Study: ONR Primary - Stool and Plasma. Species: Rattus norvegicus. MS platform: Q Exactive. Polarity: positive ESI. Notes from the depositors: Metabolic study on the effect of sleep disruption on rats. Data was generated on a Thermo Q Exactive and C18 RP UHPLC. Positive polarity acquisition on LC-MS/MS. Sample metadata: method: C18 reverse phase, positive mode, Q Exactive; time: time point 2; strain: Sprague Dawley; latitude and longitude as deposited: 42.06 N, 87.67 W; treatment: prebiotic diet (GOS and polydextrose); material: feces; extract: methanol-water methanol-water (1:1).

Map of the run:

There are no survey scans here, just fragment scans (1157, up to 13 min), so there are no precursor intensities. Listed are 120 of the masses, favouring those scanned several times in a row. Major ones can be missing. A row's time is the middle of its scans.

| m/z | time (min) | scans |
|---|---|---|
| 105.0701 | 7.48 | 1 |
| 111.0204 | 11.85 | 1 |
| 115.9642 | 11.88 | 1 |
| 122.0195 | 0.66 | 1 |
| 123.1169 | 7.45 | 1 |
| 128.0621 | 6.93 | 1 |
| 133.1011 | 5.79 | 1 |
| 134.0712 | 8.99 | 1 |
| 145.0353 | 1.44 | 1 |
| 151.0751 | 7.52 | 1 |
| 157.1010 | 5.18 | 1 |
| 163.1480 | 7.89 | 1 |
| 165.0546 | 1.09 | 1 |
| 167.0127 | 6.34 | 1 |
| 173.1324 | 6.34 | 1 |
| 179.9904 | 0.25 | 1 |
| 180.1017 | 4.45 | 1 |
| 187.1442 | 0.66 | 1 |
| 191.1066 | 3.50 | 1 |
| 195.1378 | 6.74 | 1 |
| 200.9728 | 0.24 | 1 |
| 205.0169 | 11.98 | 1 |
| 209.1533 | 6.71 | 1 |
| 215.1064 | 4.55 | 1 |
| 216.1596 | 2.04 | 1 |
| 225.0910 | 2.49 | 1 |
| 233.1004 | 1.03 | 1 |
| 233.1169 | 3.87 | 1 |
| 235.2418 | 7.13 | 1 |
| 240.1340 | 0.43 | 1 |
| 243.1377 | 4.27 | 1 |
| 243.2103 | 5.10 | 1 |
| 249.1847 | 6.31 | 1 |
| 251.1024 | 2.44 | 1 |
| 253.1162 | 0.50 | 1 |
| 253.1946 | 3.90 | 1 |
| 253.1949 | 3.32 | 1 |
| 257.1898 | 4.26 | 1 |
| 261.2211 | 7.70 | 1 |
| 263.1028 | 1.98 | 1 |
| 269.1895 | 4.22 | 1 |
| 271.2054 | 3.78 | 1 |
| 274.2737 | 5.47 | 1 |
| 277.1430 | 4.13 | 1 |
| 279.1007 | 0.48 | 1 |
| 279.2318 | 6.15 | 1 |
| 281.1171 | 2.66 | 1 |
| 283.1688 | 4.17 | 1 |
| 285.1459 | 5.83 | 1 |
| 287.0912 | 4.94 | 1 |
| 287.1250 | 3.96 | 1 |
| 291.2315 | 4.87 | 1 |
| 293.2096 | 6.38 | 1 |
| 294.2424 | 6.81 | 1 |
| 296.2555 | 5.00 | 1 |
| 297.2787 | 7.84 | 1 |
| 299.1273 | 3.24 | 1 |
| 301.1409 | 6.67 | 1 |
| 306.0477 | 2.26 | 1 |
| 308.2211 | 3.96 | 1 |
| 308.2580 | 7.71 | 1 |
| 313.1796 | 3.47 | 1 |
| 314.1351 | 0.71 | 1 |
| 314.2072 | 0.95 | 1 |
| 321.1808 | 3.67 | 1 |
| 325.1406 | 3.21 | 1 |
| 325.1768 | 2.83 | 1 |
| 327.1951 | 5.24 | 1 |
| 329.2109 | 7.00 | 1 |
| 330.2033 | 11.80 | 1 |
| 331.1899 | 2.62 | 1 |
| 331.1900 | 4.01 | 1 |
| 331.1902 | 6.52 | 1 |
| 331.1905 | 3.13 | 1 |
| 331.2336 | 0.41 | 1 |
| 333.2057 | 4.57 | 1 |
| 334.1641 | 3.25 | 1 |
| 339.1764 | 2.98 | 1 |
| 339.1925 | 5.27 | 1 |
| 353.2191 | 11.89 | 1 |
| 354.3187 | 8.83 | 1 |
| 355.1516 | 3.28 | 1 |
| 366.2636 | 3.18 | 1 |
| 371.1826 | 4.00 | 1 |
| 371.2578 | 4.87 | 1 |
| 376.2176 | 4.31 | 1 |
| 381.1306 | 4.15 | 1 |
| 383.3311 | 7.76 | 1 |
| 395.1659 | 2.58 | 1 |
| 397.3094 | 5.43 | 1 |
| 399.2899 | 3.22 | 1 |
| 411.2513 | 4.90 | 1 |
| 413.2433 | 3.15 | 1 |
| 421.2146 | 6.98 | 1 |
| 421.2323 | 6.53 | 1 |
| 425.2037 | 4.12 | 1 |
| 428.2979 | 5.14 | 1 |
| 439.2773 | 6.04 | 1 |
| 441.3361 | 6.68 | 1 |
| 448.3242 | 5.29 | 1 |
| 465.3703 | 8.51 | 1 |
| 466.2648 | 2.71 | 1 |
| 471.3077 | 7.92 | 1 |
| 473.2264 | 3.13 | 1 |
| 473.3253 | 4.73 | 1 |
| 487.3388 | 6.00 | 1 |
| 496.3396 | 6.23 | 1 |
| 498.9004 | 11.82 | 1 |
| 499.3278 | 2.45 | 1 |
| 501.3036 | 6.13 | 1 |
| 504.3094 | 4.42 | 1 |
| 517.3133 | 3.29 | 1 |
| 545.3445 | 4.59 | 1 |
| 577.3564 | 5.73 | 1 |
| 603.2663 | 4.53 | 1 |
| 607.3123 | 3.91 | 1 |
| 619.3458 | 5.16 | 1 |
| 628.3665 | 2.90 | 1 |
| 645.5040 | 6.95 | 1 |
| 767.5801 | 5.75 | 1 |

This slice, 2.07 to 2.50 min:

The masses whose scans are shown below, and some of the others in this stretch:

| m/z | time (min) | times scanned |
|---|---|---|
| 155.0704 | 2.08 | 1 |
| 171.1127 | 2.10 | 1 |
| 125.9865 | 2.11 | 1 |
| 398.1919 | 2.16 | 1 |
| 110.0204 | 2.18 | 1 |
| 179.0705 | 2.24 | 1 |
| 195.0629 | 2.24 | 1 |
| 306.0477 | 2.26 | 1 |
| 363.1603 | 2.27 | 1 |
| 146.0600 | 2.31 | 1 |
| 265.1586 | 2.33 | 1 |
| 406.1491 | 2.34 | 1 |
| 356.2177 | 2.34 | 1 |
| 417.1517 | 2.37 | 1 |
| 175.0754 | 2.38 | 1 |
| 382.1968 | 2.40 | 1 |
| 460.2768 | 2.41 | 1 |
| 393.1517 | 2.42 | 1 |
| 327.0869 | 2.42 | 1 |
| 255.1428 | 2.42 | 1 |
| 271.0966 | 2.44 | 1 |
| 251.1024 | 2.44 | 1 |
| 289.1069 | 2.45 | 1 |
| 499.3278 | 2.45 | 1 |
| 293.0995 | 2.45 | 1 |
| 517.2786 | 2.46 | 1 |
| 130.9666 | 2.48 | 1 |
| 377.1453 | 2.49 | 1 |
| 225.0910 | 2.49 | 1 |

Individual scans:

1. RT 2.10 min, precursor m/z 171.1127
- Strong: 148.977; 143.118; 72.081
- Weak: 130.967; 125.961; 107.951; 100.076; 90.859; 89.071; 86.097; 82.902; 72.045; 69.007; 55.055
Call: C8H15N2O2+; most likely C8H14N2O2 as [M+H]+. No structure assigned. Confidence 0.71.
Ranked candidates for C8H14N2O2 [M+H]+: 2-methyl-5-propan-2-yl-2,5-dihydropyrazine-3,6-diol, CC1N=C(O)C(C(C)C)N=C1O (0.10); 3-(2-methylpropyl)piperazine-2,5-dione, CC(C)CC1NC(=O)CNC1=O (0.04); something else (0.86)
Peak formulas, by exact mass: 72.045: C3H6NO+ (C5H9NO lost); 72.081: C4H10N+ (C4H5NO2 lost); 86.097: C5H12N+ (C3H3NO2 lost); 89.071: C3H9N2O+ (C5H6O lost); 143.118: C7H15N2O+ (CO lost)

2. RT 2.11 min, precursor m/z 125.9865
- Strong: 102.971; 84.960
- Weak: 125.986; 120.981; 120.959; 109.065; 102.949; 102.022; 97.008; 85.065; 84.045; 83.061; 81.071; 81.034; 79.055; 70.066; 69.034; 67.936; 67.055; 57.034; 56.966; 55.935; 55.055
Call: Probably not a sample metabolite as such: calcium adduct ion, CaC3H4NO2+. Confidence 0.65.

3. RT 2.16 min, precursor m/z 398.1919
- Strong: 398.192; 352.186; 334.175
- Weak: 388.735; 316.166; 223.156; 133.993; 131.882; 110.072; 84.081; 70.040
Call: Ion formula probably C18H28N3O7+. Confidence 0.64.
Peak formulas, by exact mass: 84.081: C5H10N+; 110.072: C5H8N3+; 316.166: C17H22N3O3+; 352.186: C17H26N3O5+ (CH2O2 lost); 398.192: C18H28N3O7+ precursor

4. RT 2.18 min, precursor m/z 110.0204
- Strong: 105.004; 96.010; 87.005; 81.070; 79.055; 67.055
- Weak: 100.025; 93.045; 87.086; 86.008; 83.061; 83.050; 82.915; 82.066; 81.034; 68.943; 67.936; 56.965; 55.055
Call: Reads as inorganic or metal-containing ion. A better scan would help confirm this. Confidence 0.90.

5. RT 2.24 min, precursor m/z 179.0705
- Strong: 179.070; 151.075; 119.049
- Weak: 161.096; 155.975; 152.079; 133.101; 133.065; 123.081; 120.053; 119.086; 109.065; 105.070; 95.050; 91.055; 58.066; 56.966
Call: Ion formula C10H11O3+; adduct and structure open. Confidence 1.00.
Peak formulas, by exact mass: 91.055: C7H7+ (C3H4O3 lost); 95.050: C6H7O+ (C4H4O2 lost); 105.070: C8H9+ (C2H2O3 lost); 119.049: C8H7O+ (C2H4O2 lost); 123.081: C8H11O+ (C2O2 lost); 133.065: C9H9O+ (CH2O2 lost); 151.075: C9H11O2+ (CO lost); 179.070: C10H11O3+ precursor

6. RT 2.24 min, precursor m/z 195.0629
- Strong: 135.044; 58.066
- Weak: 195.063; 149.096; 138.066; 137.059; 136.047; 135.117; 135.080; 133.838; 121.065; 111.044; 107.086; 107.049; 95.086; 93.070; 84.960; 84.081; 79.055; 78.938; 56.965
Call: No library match. No formula scored well. Low-mass fragments fit 138.066 C6H8N3O+, 111.044 C6H7O2+, 93.070 C7H9+.

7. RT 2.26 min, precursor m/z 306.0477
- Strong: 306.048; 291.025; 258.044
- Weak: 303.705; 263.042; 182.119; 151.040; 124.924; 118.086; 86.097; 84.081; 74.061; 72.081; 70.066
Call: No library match. No formula scored well. Precursor loses HNCO to 263.042, CH4S to 258.044. Low-mass fragments fit 118.086 C5H12NO2+, 84.081 C5H10N+, 72.081 C4H10N+.

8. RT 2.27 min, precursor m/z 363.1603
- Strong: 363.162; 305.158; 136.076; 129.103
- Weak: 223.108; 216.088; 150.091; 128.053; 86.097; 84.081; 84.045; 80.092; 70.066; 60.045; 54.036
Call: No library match. No formula scored well. Low-mass fragments fit 150.091 C9H12NO+, 136.076 C8H10NO+, 129.103 C6H13N2O+, 84.045 C4H6NO+.

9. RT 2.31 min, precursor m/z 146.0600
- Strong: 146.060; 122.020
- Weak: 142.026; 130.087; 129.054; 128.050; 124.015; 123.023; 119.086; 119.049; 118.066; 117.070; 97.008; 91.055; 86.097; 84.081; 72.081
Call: Ion formula C9H8NO+; adduct and structure open.

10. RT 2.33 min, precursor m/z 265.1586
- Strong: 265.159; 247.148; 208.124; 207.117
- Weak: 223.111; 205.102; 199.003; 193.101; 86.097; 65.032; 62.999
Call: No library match. No formula scored well. Precursor loses H2O to 247.148, C3H6 to 223.111. Low-mass fragments fit 86.097 C5H12N+.

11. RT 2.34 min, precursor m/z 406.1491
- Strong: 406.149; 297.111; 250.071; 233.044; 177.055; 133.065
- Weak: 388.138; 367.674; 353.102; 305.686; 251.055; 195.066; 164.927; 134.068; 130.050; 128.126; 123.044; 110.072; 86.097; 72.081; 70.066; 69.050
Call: C20H24NO8+; most likely C20H23NO8 as [M+H]+. No structure assigned. Confidence 0.89. Class: Flavonoids. A better scan would help confirm this.
Ranked candidates for C20H23NO8 [M+H]+: O=C(O)CCCNCc1c(O)cc(O)c2c1OC(c1ccc(O)c(O)c1)C(O)C2 (in silico) (0.18); something else (0.82)
Peak formulas, by exact mass: 70.066: C4H8N+; 72.081: C4H10N+; 86.097: C5H12N+; 123.044: C7H7O2+; 130.050: C5H8NO3+; 133.065: C9H9O+; 177.055: C10H9O3+; 195.066: C10H11O4+; 250.071: C12H12NO5+ (C8H12O3 lost); 251.055: C12H11O6+ (C8H13NO2 lost); 353.102: C20H17O6+ (2 H2O + NH3 lost); 406.149: C20H24NO8+ precursor

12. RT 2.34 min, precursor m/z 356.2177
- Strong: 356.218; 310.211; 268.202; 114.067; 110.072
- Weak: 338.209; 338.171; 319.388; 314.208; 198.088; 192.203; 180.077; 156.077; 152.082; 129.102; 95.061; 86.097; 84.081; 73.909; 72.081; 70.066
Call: Likely N(alpha)-acetyl-N(tele)-(1,4-dihydroxynonan-3-yl)-histidine, CCCCCC(O)C(CCO)n1cnc(CC(NC(C)=O)C(=O)O)c1 (C17H29N3O5, [M+H]+). Confidence 0.75. Class: Carboxylic acids and derivatives.
Ranked candidates for C17H29N3O5 [M+H]+: N(alpha)-acetyl-N(tele)-(1,4-dihydroxynonan-3-yl)-histidine, CCCCCC(O)C(CCO)n1cnc(CC(NC(C)=O)C(=O)O)c1 (0.75); something else (0.25)
Peak formulas, by exact mass: 70.066: C4H8N+; 72.081: C4H10N+; 84.081: C5H10N+; 86.097: C5H12N+; 95.061: C5H7N2+; 110.072: C5H8N3+ histidine immonium; 114.067: C4H8N3O+; 129.102: C6H13N2O+; 152.082: C7H10N3O+; 156.077: C6H10N3O2+; 268.202: C14H26N3O2+ (C3H4O3 lost); 314.208: C15H28N3O4+ (C2H2O lost); 356.218: C17H30N3O5+ precursor

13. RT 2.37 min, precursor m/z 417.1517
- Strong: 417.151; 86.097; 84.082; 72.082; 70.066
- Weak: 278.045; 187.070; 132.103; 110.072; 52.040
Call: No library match. No formula scored well. Low-mass fragments fit 132.103 C6H14NO2+, 110.072 C5H8N3+, 86.097 C5H12N+.

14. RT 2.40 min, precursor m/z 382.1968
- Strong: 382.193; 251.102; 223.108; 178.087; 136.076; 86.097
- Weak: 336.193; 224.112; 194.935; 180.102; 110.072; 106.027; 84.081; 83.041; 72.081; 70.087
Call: Tentatively Ser-Tyr-Ile, CCC(C)C(NC(=O)C(Cc1ccc(O)cc1)NC(=O)C(N)CO)C(=O)O or a related isomer (C18H27N3O6, [M+H]+). Confidence 0.51.
Ranked candidates for C18H27N3O6 [M+H]+: Ser-Tyr-Leu, CC(C)CC(NC(=O)C(Cc1ccc(O)cc1)NC(=O)C(N)CO)C(=O)O (0.07); Ser-Tyr-Ile, CCC(C)C(NC(=O)C(Cc1ccc(O)cc1)NC(=O)C(N)CO)C(=O)O (0.07); Tyr-Ser-Leu, CC(C)CC(NC(=O)C(CO)NC(=O)C(N)Cc1ccc(O)cc1)C(=O)O (0.03); something else (0.83)
Peak formulas, by exact mass: 72.081: C4H10N+; 84.081: C5H10N+; 86.097: C5H12N+; 110.072: C5H8N3+; 136.076: C8H10NO+; 178.087: C10H12NO2+; 180.102: C10H14NO2+; 223.108: C11H15N2O3+ (C7H13NO3 lost); 251.102: C12H15N2O4+ (C6H13NO2 lost); 336.193: C17H26N3O4+ (CH2O2 lost)

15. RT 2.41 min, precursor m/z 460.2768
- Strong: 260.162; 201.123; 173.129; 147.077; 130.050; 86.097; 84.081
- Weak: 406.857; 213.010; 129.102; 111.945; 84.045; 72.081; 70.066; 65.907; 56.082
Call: C20H38N5O7+; most likely C20H37N5O7 as [M+H]+. No structure assigned. Confidence 0.98.
Peak formulas, by exact mass: 70.066: C4H8N+; 72.081: C4H10N+; 84.045: C4H6NO+; 84.081: C5H10N+; 86.097: C5H12N+; 129.102: C6H13N2O+; 130.050: C5H8NO3+; 147.077: C5H11N2O3+; 173.129: C8H17N2O2+; 201.123: C9H17N2O3+; 260.162: C11H22N3O4+

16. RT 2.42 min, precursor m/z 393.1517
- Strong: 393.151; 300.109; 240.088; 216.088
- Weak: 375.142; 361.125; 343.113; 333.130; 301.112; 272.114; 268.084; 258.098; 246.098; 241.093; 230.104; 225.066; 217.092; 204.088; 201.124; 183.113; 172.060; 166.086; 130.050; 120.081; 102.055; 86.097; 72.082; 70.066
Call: Tentatively COC(=O)NC(C(=O)OC)C(O)Cc1c(C)nc2n(C)c3nc[nH]c3c(=O)n12 (C16H20N6O6, [M+H]+). Confidence 0.67. Class: Carboxylic acids and derivatives.
Ranked candidates for C16H20N6O6 [M+H]+: COC(=O)NC(C(=O)OC)C(O)Cc1c(C)nc2n(C)c3nc[nH]c3c(=O)n12 (0.67); COC(=O)NC(CC(O)c1c(C)nc2n(C)c3nc[nH]c3c(=O)n12)C(=O)OC (in silico) (0.03); something else (0.30)
Peak formulas, by exact mass: 166.086: C9H12NO2+; 201.124: C9H17N2O3+ (C7H4N4O3 lost); 204.088: C9H10N5O+ (C7H11NO5 lost); 216.088: C10H10N5O+ (C6H11NO5 lost); 230.104: C11H12N5O+ (C5H9NO5 lost); 268.084: C13H10N5O2+; 300.109: C14H14N5O3+ (C2H7NO3 lost); 333.130: C14H17N6O4+ (C2H4O2 lost); 361.125: C15H17N6O5+ (CH4O lost); 375.142: C16H19N6O5+ (H2O lost); 393.151: C16H21N6O6+ precursor

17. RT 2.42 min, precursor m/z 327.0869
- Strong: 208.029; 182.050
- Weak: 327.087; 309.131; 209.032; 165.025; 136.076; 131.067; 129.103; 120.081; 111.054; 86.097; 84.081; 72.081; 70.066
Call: Tentatively CSc1nc(NC(=O)NC(C(=O)O)C(C)O)c2[nH]cnc2n1 (C11H14N6O4S, [M+H]+). Confidence 0.56.
Ranked candidates for C11H14N6O4S [M+H]+: CSc1nc(NC(=O)NC(C(=O)O)C(C)O)c2[nH]cnc2n1 (0.56); something else (0.44)
Peak formulas, by exact mass: 70.066: C4H8N+; 86.097: C5H12N+; 120.081: C8H10N+; 136.076: C8H10NO+ (C3H5N5O3S lost); 182.050: C6H8N5S+ (C5H7NO4 lost); 208.029: C7H6N5OS+ (C4H9NO3 lost); 327.087: C11H15N6O4S+ precursor

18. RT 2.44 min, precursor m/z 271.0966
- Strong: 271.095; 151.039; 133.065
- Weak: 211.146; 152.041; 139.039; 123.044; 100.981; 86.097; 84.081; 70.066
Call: Ion formula probably C16H15O4+. Another ion of the same compound would help confirm this. Confidence 0.85.
Peak formulas, by exact mass: 133.065: C9H9O+ (C7H6O3 lost); 139.039: C7H7O3+ (C9H8O lost); 151.039: C8H7O3+ (C8H8O lost); 271.095: C16H15O4+ precursor

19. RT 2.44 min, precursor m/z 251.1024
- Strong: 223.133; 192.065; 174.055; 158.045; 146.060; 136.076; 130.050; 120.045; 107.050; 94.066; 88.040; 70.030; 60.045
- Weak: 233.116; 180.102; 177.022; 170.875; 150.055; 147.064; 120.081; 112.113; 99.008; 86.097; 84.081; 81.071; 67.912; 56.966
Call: [M+H]+ of C12H14N2O4; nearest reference c1cccc(C(=O)CC(NC(C)=O)C(=O)O)c1N, or a close isomer.
Peak formulas, by exact mass: 60.045: C2H6NO+ (C10H9NO3 lost); 70.030: C3H4NO+ (C9H11NO3 lost); 81.071: C6H9+ (C6H6N2O4 lost); 88.040: C3H6NO2+ (C9H9NO2 lost); 94.066: C6H8N+ (C6H7NO4 lost); 99.008: C4H3O3+ (C8H12N2O lost); 120.045: C7H6NO+ (C5H9NO3 lost); 130.050: C5H8NO3+ (C7H7NO lost); 136.076: C8H10NO+ (C4H5NO3 lost); 146.060: C9H8NO+ (C3H7NO3 lost); 150.055: C8H8NO2+ (C4H7NO2 lost); 158.045: C6H8NO4+ (C6H7N lost); 174.055: C10H8NO2+ (C2H7NO2 lost); 192.065: C10H10NO3+ (C2H5NO lost)

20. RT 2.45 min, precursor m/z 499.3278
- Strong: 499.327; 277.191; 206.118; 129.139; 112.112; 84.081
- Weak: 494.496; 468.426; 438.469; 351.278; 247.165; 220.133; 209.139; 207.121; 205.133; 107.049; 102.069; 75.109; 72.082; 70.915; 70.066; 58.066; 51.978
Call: Tentatively O=C(CCc1ccccc1O)NCCCNCCCCNCCCNC(=O)CCc1ccccc1O or a related isomer (C28H42N4O4, [M+H]+). Confidence 0.51.
Ranked candidates for C28H42N4O4 [M+H]+: O=C(CCc1ccccc1O)NCCCNCCCCNCCCNC(=O)CCc1ccccc1O (0.17); NCCCNCCCCN(CCCNC(=O)CCc1ccc(O)cc1)C(=O)CCc1ccc(O)cc1 (in silico) (0.07); O=C(CCc1ccc(O)cc1)NCCCNCCCCNCCCNC(=O)CCc1ccc(O)cc1 (0.04); something else (0.72)
Peak formulas, by exact mass: 58.066: C3H8N+; 70.066: C4H8N+; 72.082: C4H10N+; 84.081: C5H10N+; 107.049: C7H7O+; 112.112: C7H14N+; 129.139: C7H17N2+; 205.133: C12H17N2O+; 206.118: C12H16NO2+; 209.139: C10H17N4O+; 220.133: C13H18NO2+; 247.165: C11H23N2O4+; 277.191: C16H25N2O2+; 499.327: C28H43N4O4+ precursor

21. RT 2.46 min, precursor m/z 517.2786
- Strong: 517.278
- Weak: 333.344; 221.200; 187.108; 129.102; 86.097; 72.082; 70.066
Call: C28H38N4NaO4+; most likely C28H38N4O4 as [M+Na]+. No structure assigned. Another ion of the same compound would help confirm this. Confidence 0.74.
Peak formulas, by exact mass: 70.066: C4H8N+; 72.082: C4H10N+; 86.097: C5H12N+; 129.102: C6H13N2O+; 187.108: C8H15N2O3+; 517.278: C28H38N4NaO4+ precursor

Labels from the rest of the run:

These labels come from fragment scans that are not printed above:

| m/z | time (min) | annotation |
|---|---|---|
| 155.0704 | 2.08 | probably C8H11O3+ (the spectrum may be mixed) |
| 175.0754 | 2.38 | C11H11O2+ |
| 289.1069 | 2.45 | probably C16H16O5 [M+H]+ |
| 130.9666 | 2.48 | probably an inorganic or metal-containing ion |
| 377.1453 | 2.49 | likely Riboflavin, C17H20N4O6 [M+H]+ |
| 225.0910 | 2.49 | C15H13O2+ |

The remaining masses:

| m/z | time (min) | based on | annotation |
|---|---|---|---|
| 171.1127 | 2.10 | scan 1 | probably C8H14N2O2 [M+H]+ |
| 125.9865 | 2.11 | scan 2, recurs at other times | probably a calcium adduct ion (perhaps background, or a peak's tail) |
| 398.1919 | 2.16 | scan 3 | tentatively C18H28N3O7+ |
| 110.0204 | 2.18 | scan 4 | probably an inorganic or metal-containing ion |
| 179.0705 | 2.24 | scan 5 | C10H11O3+ |
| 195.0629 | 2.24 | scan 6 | not assigned |
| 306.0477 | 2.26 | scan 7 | not assigned |
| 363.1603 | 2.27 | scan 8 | not assigned |
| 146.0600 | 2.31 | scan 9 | probably C9H8NO+ |
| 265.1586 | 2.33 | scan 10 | not assigned |
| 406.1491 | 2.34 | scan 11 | probably C20H23NO8 [M+H]+ |
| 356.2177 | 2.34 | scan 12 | likely N(alpha)-acetyl-N(tele)-(1,4-dihydroxynonan-3-yl)-histidine, C17H29N3O5 [M+H]+ |
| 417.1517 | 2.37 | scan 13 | not assigned |
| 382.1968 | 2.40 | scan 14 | tentatively Ser-Tyr-Ile or an isomer, C18H27N3O6 [M+H]+ |
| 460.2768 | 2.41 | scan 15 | probably C20H37N5O7 [M+H]+ |
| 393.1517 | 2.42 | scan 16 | tentatively COC(=O)NC(C(=O)OC)C(O)Cc1c(C)nc2n(C)c3nc[nH]c3c(=O)n12, C16H20N6O6 [M+H]+ |
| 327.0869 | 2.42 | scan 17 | tentatively CSc1nc(NC(=O)NC(C(=O)O)C(C)O)c2[nH]cnc2n1, C11H14N6O4S [M+H]+ |
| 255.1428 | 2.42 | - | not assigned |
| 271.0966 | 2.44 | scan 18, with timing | probably [M+H-H2O]+ of the molecule that gives 289.1069 (C16H16O5) |
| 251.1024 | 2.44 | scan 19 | tentatively CC(=O)NC(CC(=O)c1ccccc1N)C(=O)O or an isomer, C12H14N2O4 [M+H]+ |
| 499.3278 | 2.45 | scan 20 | tentatively O=C(CCc1ccccc1O)NCCCNCCCCNCCCNC(=O)CCc1ccccc1O or an isomer, C28H42N4O4 [M+H]+ |
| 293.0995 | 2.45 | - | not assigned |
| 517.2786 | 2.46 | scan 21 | probably C28H38N4O4 [M+Na]+ |

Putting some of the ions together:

- At 2.45 min, 2 masses probably come from one molecule, C16H16O5: 289.1069 [M+H]+ and 271.0966 [M+H-H2O]+.